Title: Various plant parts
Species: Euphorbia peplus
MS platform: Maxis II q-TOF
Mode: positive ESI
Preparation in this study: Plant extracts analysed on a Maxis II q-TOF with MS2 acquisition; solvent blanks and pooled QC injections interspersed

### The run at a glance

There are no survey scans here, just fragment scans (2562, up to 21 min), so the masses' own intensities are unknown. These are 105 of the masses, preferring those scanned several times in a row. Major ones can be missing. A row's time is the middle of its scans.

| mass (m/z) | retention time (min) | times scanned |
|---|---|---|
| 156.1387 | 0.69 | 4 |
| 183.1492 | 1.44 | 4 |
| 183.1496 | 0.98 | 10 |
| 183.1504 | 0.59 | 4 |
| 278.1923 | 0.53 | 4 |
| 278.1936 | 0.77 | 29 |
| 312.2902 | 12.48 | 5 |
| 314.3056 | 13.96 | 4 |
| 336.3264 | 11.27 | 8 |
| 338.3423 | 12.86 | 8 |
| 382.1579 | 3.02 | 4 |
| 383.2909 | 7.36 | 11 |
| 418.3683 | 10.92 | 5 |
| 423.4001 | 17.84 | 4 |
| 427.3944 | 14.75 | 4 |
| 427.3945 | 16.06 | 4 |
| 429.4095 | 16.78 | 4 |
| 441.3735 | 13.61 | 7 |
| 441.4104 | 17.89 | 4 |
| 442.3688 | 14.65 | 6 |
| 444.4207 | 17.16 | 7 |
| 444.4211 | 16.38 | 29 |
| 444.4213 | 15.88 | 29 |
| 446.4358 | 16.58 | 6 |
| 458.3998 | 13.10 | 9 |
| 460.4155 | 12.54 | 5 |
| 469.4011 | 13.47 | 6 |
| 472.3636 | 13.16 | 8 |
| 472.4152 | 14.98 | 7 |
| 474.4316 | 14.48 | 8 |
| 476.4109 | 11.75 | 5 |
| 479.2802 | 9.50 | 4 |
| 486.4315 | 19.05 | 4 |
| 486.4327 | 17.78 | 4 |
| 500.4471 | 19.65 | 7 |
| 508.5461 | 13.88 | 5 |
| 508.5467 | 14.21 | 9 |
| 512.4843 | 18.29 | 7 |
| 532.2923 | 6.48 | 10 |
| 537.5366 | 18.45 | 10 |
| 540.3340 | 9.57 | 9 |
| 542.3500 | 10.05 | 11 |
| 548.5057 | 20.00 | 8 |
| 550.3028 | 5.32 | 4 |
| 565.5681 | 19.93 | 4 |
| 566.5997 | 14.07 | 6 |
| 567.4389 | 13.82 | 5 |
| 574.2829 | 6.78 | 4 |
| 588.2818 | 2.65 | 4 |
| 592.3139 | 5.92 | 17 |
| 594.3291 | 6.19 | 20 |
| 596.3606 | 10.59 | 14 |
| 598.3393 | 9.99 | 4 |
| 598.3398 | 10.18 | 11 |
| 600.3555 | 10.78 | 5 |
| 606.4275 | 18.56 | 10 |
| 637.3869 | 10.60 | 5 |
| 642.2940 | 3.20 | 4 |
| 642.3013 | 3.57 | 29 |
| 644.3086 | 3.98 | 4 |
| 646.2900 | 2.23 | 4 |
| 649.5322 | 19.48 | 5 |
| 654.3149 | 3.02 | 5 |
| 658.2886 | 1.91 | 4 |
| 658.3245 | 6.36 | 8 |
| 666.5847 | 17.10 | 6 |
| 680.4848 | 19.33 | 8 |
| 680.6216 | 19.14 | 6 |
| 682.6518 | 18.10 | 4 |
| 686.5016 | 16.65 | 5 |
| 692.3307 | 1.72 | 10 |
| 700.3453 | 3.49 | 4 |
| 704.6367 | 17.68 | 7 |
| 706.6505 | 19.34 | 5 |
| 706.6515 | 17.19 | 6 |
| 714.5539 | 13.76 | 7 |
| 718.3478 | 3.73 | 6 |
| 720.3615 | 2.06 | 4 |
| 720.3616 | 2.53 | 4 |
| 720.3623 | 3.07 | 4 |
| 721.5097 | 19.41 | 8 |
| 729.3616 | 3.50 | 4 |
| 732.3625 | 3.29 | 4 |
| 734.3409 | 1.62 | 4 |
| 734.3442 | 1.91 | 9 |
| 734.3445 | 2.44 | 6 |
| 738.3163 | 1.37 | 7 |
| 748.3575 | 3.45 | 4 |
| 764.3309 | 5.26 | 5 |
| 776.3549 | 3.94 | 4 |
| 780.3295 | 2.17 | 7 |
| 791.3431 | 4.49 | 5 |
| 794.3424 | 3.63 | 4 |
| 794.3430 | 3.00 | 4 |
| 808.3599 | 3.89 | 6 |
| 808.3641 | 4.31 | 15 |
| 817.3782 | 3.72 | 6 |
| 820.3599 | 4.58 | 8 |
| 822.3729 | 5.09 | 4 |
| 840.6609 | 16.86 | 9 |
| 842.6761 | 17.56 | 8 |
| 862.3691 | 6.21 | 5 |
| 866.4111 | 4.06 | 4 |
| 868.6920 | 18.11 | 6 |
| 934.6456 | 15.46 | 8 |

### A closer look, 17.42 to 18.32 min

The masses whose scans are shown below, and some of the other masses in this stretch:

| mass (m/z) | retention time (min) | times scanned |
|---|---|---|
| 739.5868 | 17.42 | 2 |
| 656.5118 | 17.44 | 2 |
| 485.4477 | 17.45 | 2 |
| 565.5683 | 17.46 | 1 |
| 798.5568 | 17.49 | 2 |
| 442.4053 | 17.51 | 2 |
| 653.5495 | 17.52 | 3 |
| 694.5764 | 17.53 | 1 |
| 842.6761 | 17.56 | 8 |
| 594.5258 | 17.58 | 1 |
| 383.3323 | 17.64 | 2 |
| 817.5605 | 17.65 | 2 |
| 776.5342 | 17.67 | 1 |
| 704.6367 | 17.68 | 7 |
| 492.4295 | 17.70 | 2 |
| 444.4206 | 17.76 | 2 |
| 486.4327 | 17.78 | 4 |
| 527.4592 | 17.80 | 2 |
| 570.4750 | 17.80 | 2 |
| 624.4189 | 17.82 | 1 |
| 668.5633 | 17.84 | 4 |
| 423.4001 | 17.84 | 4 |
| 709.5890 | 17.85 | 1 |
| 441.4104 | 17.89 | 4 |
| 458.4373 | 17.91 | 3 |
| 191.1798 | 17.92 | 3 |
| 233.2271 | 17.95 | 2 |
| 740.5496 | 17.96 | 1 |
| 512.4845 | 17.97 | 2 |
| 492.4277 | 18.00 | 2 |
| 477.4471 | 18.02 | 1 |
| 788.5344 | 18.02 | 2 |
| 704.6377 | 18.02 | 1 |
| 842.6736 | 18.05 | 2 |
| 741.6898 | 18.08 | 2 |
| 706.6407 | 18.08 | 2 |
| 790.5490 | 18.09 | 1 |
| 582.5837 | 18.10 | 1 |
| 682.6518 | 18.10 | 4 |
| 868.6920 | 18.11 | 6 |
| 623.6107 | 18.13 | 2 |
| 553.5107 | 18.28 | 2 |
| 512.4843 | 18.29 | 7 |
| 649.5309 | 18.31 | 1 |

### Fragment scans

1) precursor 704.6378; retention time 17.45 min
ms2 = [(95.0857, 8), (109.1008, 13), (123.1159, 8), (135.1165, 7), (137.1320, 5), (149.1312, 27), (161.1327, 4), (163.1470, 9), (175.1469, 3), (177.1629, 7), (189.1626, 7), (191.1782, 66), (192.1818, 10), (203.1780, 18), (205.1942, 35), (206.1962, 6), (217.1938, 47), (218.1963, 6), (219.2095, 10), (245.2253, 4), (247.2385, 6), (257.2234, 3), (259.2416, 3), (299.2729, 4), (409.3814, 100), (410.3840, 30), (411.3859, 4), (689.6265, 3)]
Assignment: Likely formula C48H78O2 ([M+NH4]+, ion C48H82NO2+). (p = 0.93). Class: Prenol lipids.
Possible structures for C48H78O2 [M+NH4]+ (probability):
  0.05 C=C(C)C1CCC2(C)CCC3(C)C(CCC4C5(C)CCC(OC(=O)CCCCCCCC=CCC=CCC=CCC)C(C)(C)C5CCC43C)C12
  0.04 CCCCCC=CCC=CCC=CCCCCC(=O)OC1CCC2(C)C3=C(CCC2C1(C)C)C1(C)CCC(C(C)CCC=C(C)C)C1(C)CC3
  0.04 CCC=CCC=CCC=CCCCCCCCC(=O)OC1CCC2(C)C(CCC3(C)C2CC=C2C4C(C)C(C)CCC4(C)CCC23C)C1(C)C
  0.87 not listed
Assigned peaks:
  95.0857: C7H11+
  109.1008: C8H13+
  123.1159: C9H15+
  135.1165: C10H15+
  137.1320: C10H17+
  149.1312: C11H17+
  163.1470: C12H19+
  177.1629: C13H21+
  189.1626: C14H21+
  191.1782: C14H23+
  203.1780: C15H23+
  205.1942: C15H25+
  217.1938: C16H25+
  219.2095: C16H27+
  247.2385: C18H31+
  409.3814: C30H49+

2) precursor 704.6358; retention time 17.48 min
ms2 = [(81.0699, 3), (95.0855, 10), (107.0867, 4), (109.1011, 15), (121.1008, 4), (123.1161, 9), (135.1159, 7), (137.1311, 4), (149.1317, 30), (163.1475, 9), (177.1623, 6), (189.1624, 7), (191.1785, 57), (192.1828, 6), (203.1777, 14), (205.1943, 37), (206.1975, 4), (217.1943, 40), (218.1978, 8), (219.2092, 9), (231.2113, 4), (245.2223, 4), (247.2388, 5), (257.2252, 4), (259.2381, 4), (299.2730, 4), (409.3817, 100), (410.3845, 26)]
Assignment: Likely formula C48H78O2 ([M+NH4]+, ion C48H82NO2+). (p = 0.93). Class: Prenol lipids.
Possible structures for C48H78O2 [M+NH4]+ (probability):
  0.05 C=C(C)C1CCC2(C)CCC3(C)C(CCC4C5(C)CCC(OC(=O)CCCCCCCC=CCC=CCC=CCC)C(C)(C)C5CCC43C)C12
  0.04 CCCCCC=CCC=CCC=CCCCCC(=O)OC1CCC2(C)C3=C(CCC2C1(C)C)C1(C)CCC(C(C)CCC=C(C)C)C1(C)CC3
  0.04 CCC=CCC=CCC=CCCCCCCCC(=O)OC1CCC2(C)C(CCC3(C)C2CC=C2C4C(C)C(C)CCC4(C)CCC23C)C1(C)C
  0.87 not listed
Assigned peaks:
  95.0855: C7H11+
  109.1011: C8H13+
  121.1008: C9H13+
  123.1161: C9H15+
  135.1159: C10H15+
  137.1311: C10H17+
  149.1317: C11H17+
  163.1475: C12H19+
  177.1623: C13H21+
  189.1624: C14H21+
  191.1785: C14H23+
  203.1777: C15H23+
  205.1943: C15H25+
  217.1943: C16H25+
  219.2092: C16H27+
  247.2388: C18H31+
  299.2730: C22H35+
  409.3817: C30H49+

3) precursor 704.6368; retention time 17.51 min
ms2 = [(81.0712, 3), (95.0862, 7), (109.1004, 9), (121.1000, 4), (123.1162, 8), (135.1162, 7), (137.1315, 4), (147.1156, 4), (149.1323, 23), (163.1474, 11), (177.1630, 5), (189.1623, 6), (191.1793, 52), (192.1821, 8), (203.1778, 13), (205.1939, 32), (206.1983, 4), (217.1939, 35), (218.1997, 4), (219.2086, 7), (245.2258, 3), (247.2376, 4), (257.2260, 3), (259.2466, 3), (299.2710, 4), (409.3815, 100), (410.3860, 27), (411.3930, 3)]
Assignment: Likely formula C48H78O2 ([M+NH4]+, ion C48H82NO2+). (p = 0.93). Class: Prenol lipids.
Possible structures for C48H78O2 [M+NH4]+ (probability):
  0.05 C=C(C)C1CCC2(C)CCC3(C)C(CCC4C5(C)CCC(OC(=O)CCCCCCCC=CCC=CCC=CCC)C(C)(C)C5CCC43C)C12
  0.04 CCCCCC=CCC=CCC=CCCCCC(=O)OC1CCC2(C)C3=C(CCC2C1(C)C)C1(C)CCC(C(C)CCC=C(C)C)C1(C)CC3
  0.04 CCC=CCC=CCC=CCCCCCCCC(=O)OC1CCC2(C)C(CCC3(C)C2CC=C2C4C(C)C(C)CCC4(C)CCC23C)C1(C)C
  0.87 not listed
Assigned peaks:
  95.0862: C7H11+
  109.1004: C8H13+
  123.1162: C9H15+
  135.1162: C10H15+
  137.1315: C10H17+
  149.1323: C11H17+
  163.1474: C12H19+
  177.1630: C13H21+
  189.1623: C14H21+
  191.1793: C14H23+
  203.1778: C15H23+
  205.1939: C15H25+
  217.1939: C16H25+
  219.2086: C16H27+
  299.2710: C22H35+
  409.3815: C30H49+

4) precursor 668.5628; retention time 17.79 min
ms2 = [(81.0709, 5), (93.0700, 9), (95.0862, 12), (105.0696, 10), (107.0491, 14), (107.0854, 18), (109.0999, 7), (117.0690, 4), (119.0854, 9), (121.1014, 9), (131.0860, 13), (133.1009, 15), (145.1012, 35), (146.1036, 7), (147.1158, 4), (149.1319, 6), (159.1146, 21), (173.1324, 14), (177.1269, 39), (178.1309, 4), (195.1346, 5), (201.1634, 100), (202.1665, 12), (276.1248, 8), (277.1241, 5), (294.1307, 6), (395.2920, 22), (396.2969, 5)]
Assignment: Tentative formulas, best first: C43H74NO4+ 0.50. The first would be C43H70O4 as [M+NH4]+. Assuming C43H74NO4+: assigned ions: 395.2920 C27H39O2+, 277.1241 C19H17O2+, 276.1248 C15H18NO4+, 201.1634 C15H21+, 177.1269 C12H17O+, 173.1324 C13H17+, 159.1146 C12H15+, 149.1319 C11H17+, 147.1158 C11H15+, 145.1012 C11H13+, 133.1009 C10H13+, 131.0860 C10H11+, 121.1014 C9H13+, 119.0854 C9H11+, 109.0999 C8H13+, 107.0854 C8H11+, 107.0491 C7H7O+, 105.0696 C8H9+, 95.0862 C7H11+, 93.0700 C7H9+, 81.0709 C6H9+.

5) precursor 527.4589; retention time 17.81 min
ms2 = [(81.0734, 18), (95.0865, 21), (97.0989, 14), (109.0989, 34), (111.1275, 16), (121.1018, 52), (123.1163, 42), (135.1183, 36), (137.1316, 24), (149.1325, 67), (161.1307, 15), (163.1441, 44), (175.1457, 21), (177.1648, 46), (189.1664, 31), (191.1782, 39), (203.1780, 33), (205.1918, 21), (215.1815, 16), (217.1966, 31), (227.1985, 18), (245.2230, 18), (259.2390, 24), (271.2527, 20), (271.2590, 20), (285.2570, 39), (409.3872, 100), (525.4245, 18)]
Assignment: Composition C34H59N2O2+; not identified further. Another ion of the same compound would help confirm this. (p = 0.96).
Assigned peaks:
  95.0865: C7H11+
  109.0989: C8H13+
  121.1018: C9H13+
  123.1163: C9H15+
  137.1316: C10H17+
  149.1325: C11H17+
  161.1307: C12H17+
  163.1441: C7H19N2O2+
  175.1457: C13H19+
  177.1648: C13H21+
  191.1782: C14H23+
  203.1780: C15H23+
  205.1918: C10H25N2O2+
  217.1966: C16H25+
  227.1985: C14H27O2+
  285.2570: C21H33+

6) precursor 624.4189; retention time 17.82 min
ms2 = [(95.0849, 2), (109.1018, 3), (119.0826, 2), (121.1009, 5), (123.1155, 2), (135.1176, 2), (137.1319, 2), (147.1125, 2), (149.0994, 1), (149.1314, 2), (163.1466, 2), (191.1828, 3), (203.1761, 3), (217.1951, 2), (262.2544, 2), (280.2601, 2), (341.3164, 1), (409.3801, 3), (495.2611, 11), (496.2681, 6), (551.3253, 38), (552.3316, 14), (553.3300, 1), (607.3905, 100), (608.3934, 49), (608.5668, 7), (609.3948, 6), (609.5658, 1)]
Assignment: Tentative formulas, best first: C33H58N3O8+ 0.33. Losses from the precursor: NH3 to 607.3905.

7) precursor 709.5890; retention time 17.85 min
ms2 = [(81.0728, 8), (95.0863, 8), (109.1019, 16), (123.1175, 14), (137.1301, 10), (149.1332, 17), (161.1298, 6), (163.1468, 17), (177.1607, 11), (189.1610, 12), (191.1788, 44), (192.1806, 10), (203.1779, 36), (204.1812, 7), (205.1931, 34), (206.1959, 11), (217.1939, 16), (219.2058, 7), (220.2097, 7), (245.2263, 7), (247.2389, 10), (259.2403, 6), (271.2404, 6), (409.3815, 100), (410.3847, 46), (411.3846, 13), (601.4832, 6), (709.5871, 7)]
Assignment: Tentative formulas, best first: C45H77N2O4+ 0.27. By mass alone: 149.1332 C11H17+, 123.1175 C9H15+, 109.1019 C8H13+, 95.0863 C7H11+.

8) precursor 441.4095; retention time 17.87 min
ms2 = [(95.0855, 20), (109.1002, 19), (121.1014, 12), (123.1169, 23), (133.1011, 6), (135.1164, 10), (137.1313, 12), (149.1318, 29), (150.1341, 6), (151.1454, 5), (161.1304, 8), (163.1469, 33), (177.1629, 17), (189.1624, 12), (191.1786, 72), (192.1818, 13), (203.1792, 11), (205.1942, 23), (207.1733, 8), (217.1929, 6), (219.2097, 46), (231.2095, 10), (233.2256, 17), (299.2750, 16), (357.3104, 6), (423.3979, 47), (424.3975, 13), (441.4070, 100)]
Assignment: Tentative composition C31H53O+. (p = 0.61).
Assigned peaks:
  95.0855: C7H11+
  109.1002: C8H13+
  121.1014: C9H13+
  123.1169: C9H15+
  133.1011: C10H13+
  135.1164: C10H15+
  137.1313: C10H17+
  149.1318: C11H17+
  161.1304: C12H17+
  163.1469: C12H19+
  177.1629: C13H21+
  189.1624: C14H21+
  191.1786: C14H23+
  203.1792: C15H23+
  205.1942: C15H25+
  207.1733: C14H23O+
  217.1929: C16H25+
  219.2097: C16H27+
  231.2095: C17H27+
  233.2256: C17H29+
  299.2750: C22H35+
  357.3104: C25H41O+ loss of C6H12
  423.3979: C31H51+ loss of H2O
  441.4070: C31H53O+ precursor

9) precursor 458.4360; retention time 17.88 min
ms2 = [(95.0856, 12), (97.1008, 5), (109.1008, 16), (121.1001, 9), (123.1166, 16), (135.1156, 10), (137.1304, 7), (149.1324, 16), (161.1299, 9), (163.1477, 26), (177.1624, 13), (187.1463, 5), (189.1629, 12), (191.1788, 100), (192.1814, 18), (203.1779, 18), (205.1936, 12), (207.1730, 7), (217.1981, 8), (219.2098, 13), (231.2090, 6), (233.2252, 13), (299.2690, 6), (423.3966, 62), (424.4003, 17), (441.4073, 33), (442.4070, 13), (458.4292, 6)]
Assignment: Composition C31H56NO+; not identified further. (p = 0.98).
Assigned peaks:
  95.0856: C7H11+
  97.1008: C7H13+
  109.1008: C8H13+
  121.1001: C9H13+
  123.1166: C9H15+
  135.1156: C10H15+
  137.1304: C10H17+
  149.1324: C11H17+
  163.1477: C12H19+
  177.1624: C13H21+
  187.1463: C14H19+
  189.1629: C14H21+
  191.1788: C14H23+
  203.1779: C15H23+
  205.1936: C15H25+
  207.1730: C14H23O+
  219.2098: C16H27+
  231.2090: C17H27+
  233.2252: C17H29+
  299.2690: C22H35+
  423.3966: C31H51+ loss of H2O + NH3
  441.4073: C31H53O+ loss of NH3
  442.4070: C30H52NO+ loss of CH4
  458.4292: C31H56NO+ precursor

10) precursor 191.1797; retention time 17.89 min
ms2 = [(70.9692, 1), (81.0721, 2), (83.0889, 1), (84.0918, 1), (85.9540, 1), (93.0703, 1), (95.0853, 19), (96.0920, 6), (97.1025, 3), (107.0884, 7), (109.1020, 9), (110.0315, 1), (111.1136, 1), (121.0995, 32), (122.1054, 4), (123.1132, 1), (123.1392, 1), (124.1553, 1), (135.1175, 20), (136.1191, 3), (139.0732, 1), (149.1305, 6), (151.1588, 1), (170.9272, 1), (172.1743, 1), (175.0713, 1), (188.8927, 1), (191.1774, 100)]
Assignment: Composition C14H23+; not identified further. (p = 1.00).
Assigned peaks:
  95.0853: C7H11+ loss of C7H12
  97.1025: C7H13+ loss of C7H10
  109.1020: C8H13+ loss of C6H10
  121.0995: C9H13+ loss of C5H10
  135.1175: C10H15+ loss of C4H8
  149.1305: C11H17+ loss of C3H6
  191.1774: C14H23+ precursor

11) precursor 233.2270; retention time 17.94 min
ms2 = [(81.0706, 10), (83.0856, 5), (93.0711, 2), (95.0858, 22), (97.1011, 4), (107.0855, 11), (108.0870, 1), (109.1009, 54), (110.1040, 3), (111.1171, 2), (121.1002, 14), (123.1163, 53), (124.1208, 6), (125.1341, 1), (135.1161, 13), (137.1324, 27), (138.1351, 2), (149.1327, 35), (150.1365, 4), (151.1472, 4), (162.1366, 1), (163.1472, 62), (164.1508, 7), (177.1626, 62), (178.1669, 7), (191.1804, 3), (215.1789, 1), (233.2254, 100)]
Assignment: Composition C17H29+; not identified further. (p = 1.00).
Assigned peaks:
  81.0706: C6H9+
  83.0856: C6H11+
  95.0858: C7H11+
  97.1011: C7H13+
  107.0855: C8H11+
  109.1009: C8H13+
  121.1002: C9H13+
  123.1163: C9H15+
  135.1161: C10H15+ loss of C7H14
  137.1324: C10H17+ loss of C7H12
  149.1327: C11H17+ loss of C6H12
  151.1472: C11H19+ loss of C6H10
  163.1472: C12H19+ loss of C5H10
  177.1626: C13H21+ loss of C4H8
  191.1804: C14H23+ loss of C3H6
  233.2254: C17H29+ precursor

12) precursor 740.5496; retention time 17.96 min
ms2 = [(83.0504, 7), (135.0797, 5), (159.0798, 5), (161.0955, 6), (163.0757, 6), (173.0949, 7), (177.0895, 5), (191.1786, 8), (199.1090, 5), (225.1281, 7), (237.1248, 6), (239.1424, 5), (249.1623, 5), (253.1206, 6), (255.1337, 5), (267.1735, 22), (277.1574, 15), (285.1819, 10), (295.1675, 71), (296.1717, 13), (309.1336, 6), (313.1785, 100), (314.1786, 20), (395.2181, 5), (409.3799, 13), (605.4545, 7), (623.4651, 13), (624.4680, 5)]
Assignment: Tentative formulas, best first: C38H78NO12+ 0.38; C42H79NO7P+ 0.11.

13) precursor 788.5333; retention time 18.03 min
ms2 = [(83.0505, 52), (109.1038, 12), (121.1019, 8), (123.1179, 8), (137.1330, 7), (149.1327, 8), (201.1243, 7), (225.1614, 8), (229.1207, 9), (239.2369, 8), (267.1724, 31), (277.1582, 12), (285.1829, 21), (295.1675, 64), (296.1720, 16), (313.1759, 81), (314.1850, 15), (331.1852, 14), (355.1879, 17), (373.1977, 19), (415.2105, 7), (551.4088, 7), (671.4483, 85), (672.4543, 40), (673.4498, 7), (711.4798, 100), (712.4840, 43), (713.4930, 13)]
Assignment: Losses from the precursor: C2H5NO2 to 713.4930. By mass alone: 149.1327 C11H17+, 137.1330 C10H17+, 123.1179 C9H15+, 121.1019 C9H13+, 83.0505 C5H7O+.

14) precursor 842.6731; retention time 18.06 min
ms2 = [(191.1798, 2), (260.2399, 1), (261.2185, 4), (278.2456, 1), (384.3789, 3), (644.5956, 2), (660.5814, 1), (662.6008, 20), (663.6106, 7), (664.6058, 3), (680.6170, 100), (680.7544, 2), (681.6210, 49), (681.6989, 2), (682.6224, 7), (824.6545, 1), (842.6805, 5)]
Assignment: Composition C48H92NO10+; not identified further. (p = 0.96).
Assigned peaks:
  662.6008: C42H80NO4+
  663.6106: C46H79O2+
  680.6170: C42H82NO5+

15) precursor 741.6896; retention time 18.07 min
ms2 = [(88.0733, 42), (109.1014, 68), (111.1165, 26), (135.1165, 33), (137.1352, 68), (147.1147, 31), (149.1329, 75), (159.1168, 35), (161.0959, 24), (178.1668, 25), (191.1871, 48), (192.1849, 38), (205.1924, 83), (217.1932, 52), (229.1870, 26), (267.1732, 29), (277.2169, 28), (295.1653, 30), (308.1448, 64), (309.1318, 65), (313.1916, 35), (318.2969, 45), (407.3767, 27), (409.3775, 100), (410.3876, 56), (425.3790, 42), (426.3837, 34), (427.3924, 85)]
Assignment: By mass alone: 159.1168 C12H15+, 149.1329 C11H17+, 111.1165 C8H15+, 109.1014 C8H13+.

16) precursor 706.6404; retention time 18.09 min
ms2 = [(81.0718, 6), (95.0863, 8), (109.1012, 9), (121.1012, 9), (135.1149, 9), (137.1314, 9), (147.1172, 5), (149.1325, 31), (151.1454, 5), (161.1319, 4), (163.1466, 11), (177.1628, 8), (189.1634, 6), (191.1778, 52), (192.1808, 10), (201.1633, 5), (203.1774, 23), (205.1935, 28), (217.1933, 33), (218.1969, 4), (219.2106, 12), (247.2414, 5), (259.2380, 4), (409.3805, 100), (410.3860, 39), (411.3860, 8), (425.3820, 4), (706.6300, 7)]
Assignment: Likely formula C48H80O2 ([M+NH4]+, ion C48H84NO2+). A better scan would help confirm this. (p = 0.70).
Assigned peaks:
  95.0863: C7H11+
  109.1012: C8H13+
  121.1012: C9H13+
  135.1149: C10H15+
  137.1314: C10H17+
  147.1172: C11H15+
  149.1325: C11H17+
  161.1319: C12H17+
  163.1466: C12H19+
  177.1628: C13H21+
  189.1634: C14H21+
  191.1778: C14H23+
  201.1633: C15H21+
  203.1774: C15H23+
  205.1935: C15H25+
  217.1933: C16H25+
  219.2106: C16H27+
  247.2414: C18H31+
  409.3805: C30H49+

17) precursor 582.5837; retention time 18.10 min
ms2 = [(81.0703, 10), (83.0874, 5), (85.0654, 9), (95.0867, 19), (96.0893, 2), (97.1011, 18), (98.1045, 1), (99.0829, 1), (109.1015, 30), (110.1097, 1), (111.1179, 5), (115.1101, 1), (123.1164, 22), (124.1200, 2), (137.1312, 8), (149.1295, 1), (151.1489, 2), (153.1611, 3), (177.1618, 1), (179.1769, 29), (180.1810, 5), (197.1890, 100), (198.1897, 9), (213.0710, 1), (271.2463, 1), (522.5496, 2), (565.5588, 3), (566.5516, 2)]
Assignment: Tentative formulas, best first: C37H76NO3+ 0.88. The first would be C37H75NO3 as [M+H]+. Assuming C37H76NO3+: fragment formulas: 197.1890 C13H25O+, 179.1769 C13H23+, 137.1312 C10H17+, 123.1164 C9H15+, 111.1179 C8H15+, 109.1015 C8H13+, 97.1011 C7H13+, 95.0867 C7H11+, 85.0654 C5H9O+, 81.0703 C6H9+.

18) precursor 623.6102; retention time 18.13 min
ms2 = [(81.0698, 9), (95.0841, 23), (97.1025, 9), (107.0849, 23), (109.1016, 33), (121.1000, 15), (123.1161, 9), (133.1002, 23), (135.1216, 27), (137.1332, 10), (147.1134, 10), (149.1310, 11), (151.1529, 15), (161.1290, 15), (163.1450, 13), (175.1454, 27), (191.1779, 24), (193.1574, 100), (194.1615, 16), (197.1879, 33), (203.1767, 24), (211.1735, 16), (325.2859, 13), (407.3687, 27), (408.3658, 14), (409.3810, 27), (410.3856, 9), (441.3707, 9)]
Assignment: Tentative formulas, best first: C44H79O+ 0.51. The first would be C44H78O as [M+H]+. Assuming C44H79O+: assigned ions: 409.3810 C30H49+, 325.2859 C24H37+, 203.1767 C15H23+, 197.1879 C13H25O+, 193.1574 C13H21O+, 191.1779 C14H23+, 149.1310 C11H17+, 137.1332 C10H17+, 133.1002 C10H13+, 123.1161 C9H15+, 121.1000 C9H13+, 109.1016 C8H13+, 107.0849 C8H11+, 97.1025 C7H13+, 95.0841 C7H11+, 81.0698 C6H9+.

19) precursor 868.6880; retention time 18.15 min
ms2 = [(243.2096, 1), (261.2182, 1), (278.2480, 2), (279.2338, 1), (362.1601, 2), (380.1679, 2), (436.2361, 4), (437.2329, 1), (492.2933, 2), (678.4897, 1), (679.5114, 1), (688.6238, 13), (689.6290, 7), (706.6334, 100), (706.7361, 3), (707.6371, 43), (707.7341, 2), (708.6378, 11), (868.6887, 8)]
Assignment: Losses from the precursor: C6H10O5 to 706.6334, C6H12O6 to 688.6238.

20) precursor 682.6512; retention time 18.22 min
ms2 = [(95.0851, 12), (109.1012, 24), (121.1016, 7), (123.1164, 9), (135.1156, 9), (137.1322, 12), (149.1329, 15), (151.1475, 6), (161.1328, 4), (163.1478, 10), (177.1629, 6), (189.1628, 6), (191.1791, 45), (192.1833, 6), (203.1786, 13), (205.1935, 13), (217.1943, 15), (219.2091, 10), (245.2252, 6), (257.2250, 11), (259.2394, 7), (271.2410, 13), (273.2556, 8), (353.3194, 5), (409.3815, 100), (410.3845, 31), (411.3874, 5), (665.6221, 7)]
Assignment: Likely formula C46H80O2 ([M+NH4]+, ion C46H84NO2+). (p = 0.93).
Assigned peaks:
  95.0851: C7H11+
  109.1012: C8H13+
  121.1016: C9H13+
  123.1164: C9H15+
  135.1156: C10H15+
  137.1322: C10H17+
  149.1329: C11H17+
  151.1475: C11H19+
  161.1328: C12H17+
  163.1478: C12H19+
  177.1629: C13H21+
  189.1628: C14H21+
  191.1791: C14H23+
  203.1786: C15H23+
  205.1935: C15H25+
  217.1943: C16H25+
  219.2091: C16H27+
  245.2252: C18H29+
  257.2250: C19H29+
  259.2394: C19H31+
  271.2410: C20H31+
  273.2556: C20H33+
  353.3194: C26H41+
  409.3815: C30H49+
  665.6221: C46H81O2+ loss of NH3

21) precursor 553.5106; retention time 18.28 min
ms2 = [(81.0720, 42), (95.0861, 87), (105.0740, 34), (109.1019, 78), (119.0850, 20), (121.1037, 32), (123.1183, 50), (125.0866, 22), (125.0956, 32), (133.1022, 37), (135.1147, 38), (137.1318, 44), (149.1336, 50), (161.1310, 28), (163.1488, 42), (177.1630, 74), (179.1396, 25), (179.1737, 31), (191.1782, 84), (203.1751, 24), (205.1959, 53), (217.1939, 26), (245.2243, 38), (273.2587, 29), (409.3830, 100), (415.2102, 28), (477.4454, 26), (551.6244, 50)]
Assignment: Tentative composition C37H65N2O+. Another ion of the same compound would help confirm this. (p = 0.89).
Assigned peaks:
  95.0861: C7H11+
  109.1019: C8H13+
  119.0850: C9H11+
  123.1183: C9H15+
  125.0956: C8H13O+
  133.1022: C10H13+
  135.1147: C10H15+
  137.1318: C10H17+
  149.1336: C11H17+
  161.1310: C12H17+
  163.1488: C12H19+
  177.1630: C13H21+
  191.1782: C14H23+
  205.1959: C15H25+
  217.1939: C16H25+
  245.2243: C18H29+
  273.2587: C20H33+
  409.3830: C30H49+
  477.4454: C35H57+ loss of C2H8N2O

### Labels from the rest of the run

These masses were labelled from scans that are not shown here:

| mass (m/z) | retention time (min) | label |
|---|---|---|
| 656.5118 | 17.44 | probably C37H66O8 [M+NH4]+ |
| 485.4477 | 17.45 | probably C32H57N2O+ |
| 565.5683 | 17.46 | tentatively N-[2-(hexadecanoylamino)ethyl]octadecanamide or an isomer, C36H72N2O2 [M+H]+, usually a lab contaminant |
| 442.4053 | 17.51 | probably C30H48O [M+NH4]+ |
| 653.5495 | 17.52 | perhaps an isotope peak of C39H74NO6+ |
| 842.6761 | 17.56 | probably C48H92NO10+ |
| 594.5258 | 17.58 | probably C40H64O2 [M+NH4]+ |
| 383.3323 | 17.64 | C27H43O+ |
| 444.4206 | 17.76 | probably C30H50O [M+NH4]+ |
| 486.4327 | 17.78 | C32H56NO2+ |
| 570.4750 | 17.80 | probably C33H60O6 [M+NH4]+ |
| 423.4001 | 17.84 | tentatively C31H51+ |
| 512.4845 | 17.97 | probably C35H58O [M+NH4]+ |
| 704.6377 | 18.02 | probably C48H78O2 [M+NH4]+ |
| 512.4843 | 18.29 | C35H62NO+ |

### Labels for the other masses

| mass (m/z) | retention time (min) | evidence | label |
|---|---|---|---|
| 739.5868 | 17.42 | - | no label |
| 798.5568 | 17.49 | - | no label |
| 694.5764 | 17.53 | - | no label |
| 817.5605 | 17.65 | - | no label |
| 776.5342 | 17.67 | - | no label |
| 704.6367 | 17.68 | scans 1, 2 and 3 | probably C48H78O2 [M+NH4]+ |
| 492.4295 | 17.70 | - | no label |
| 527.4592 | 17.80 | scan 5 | probably C34H59N2O2+ |
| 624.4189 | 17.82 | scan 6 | no label |
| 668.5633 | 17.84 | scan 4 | no label |
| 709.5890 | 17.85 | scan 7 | no label |
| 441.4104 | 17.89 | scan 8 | tentatively C31H53O+ |
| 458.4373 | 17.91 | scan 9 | C31H56NO+ |
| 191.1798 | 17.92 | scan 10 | C14H23+ |
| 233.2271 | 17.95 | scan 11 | C17H29+ |
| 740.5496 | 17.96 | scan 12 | no label |
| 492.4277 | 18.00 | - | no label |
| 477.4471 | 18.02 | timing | probably [M+H-H2O]+ of the molecule that gives 512.4845 (C35H58O) |
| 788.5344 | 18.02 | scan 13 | no label |
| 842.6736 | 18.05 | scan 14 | C48H92NO10+ |
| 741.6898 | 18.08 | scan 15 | no label |
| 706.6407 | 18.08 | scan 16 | probably C48H80O2 [M+NH4]+ |
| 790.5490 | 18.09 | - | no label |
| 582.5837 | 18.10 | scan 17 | no label |
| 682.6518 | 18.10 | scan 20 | probably C46H80O2 [M+NH4]+ |
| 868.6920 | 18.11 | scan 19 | no label |
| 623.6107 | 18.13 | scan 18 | no label |
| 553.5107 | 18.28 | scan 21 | tentatively C37H65N2O+ |
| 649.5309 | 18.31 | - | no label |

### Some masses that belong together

- At 17.97 min, 2 masses probably come from one molecule, C35H58O: 512.4845 [M+NH4]+ and 477.4471 [M+H-H2O]+.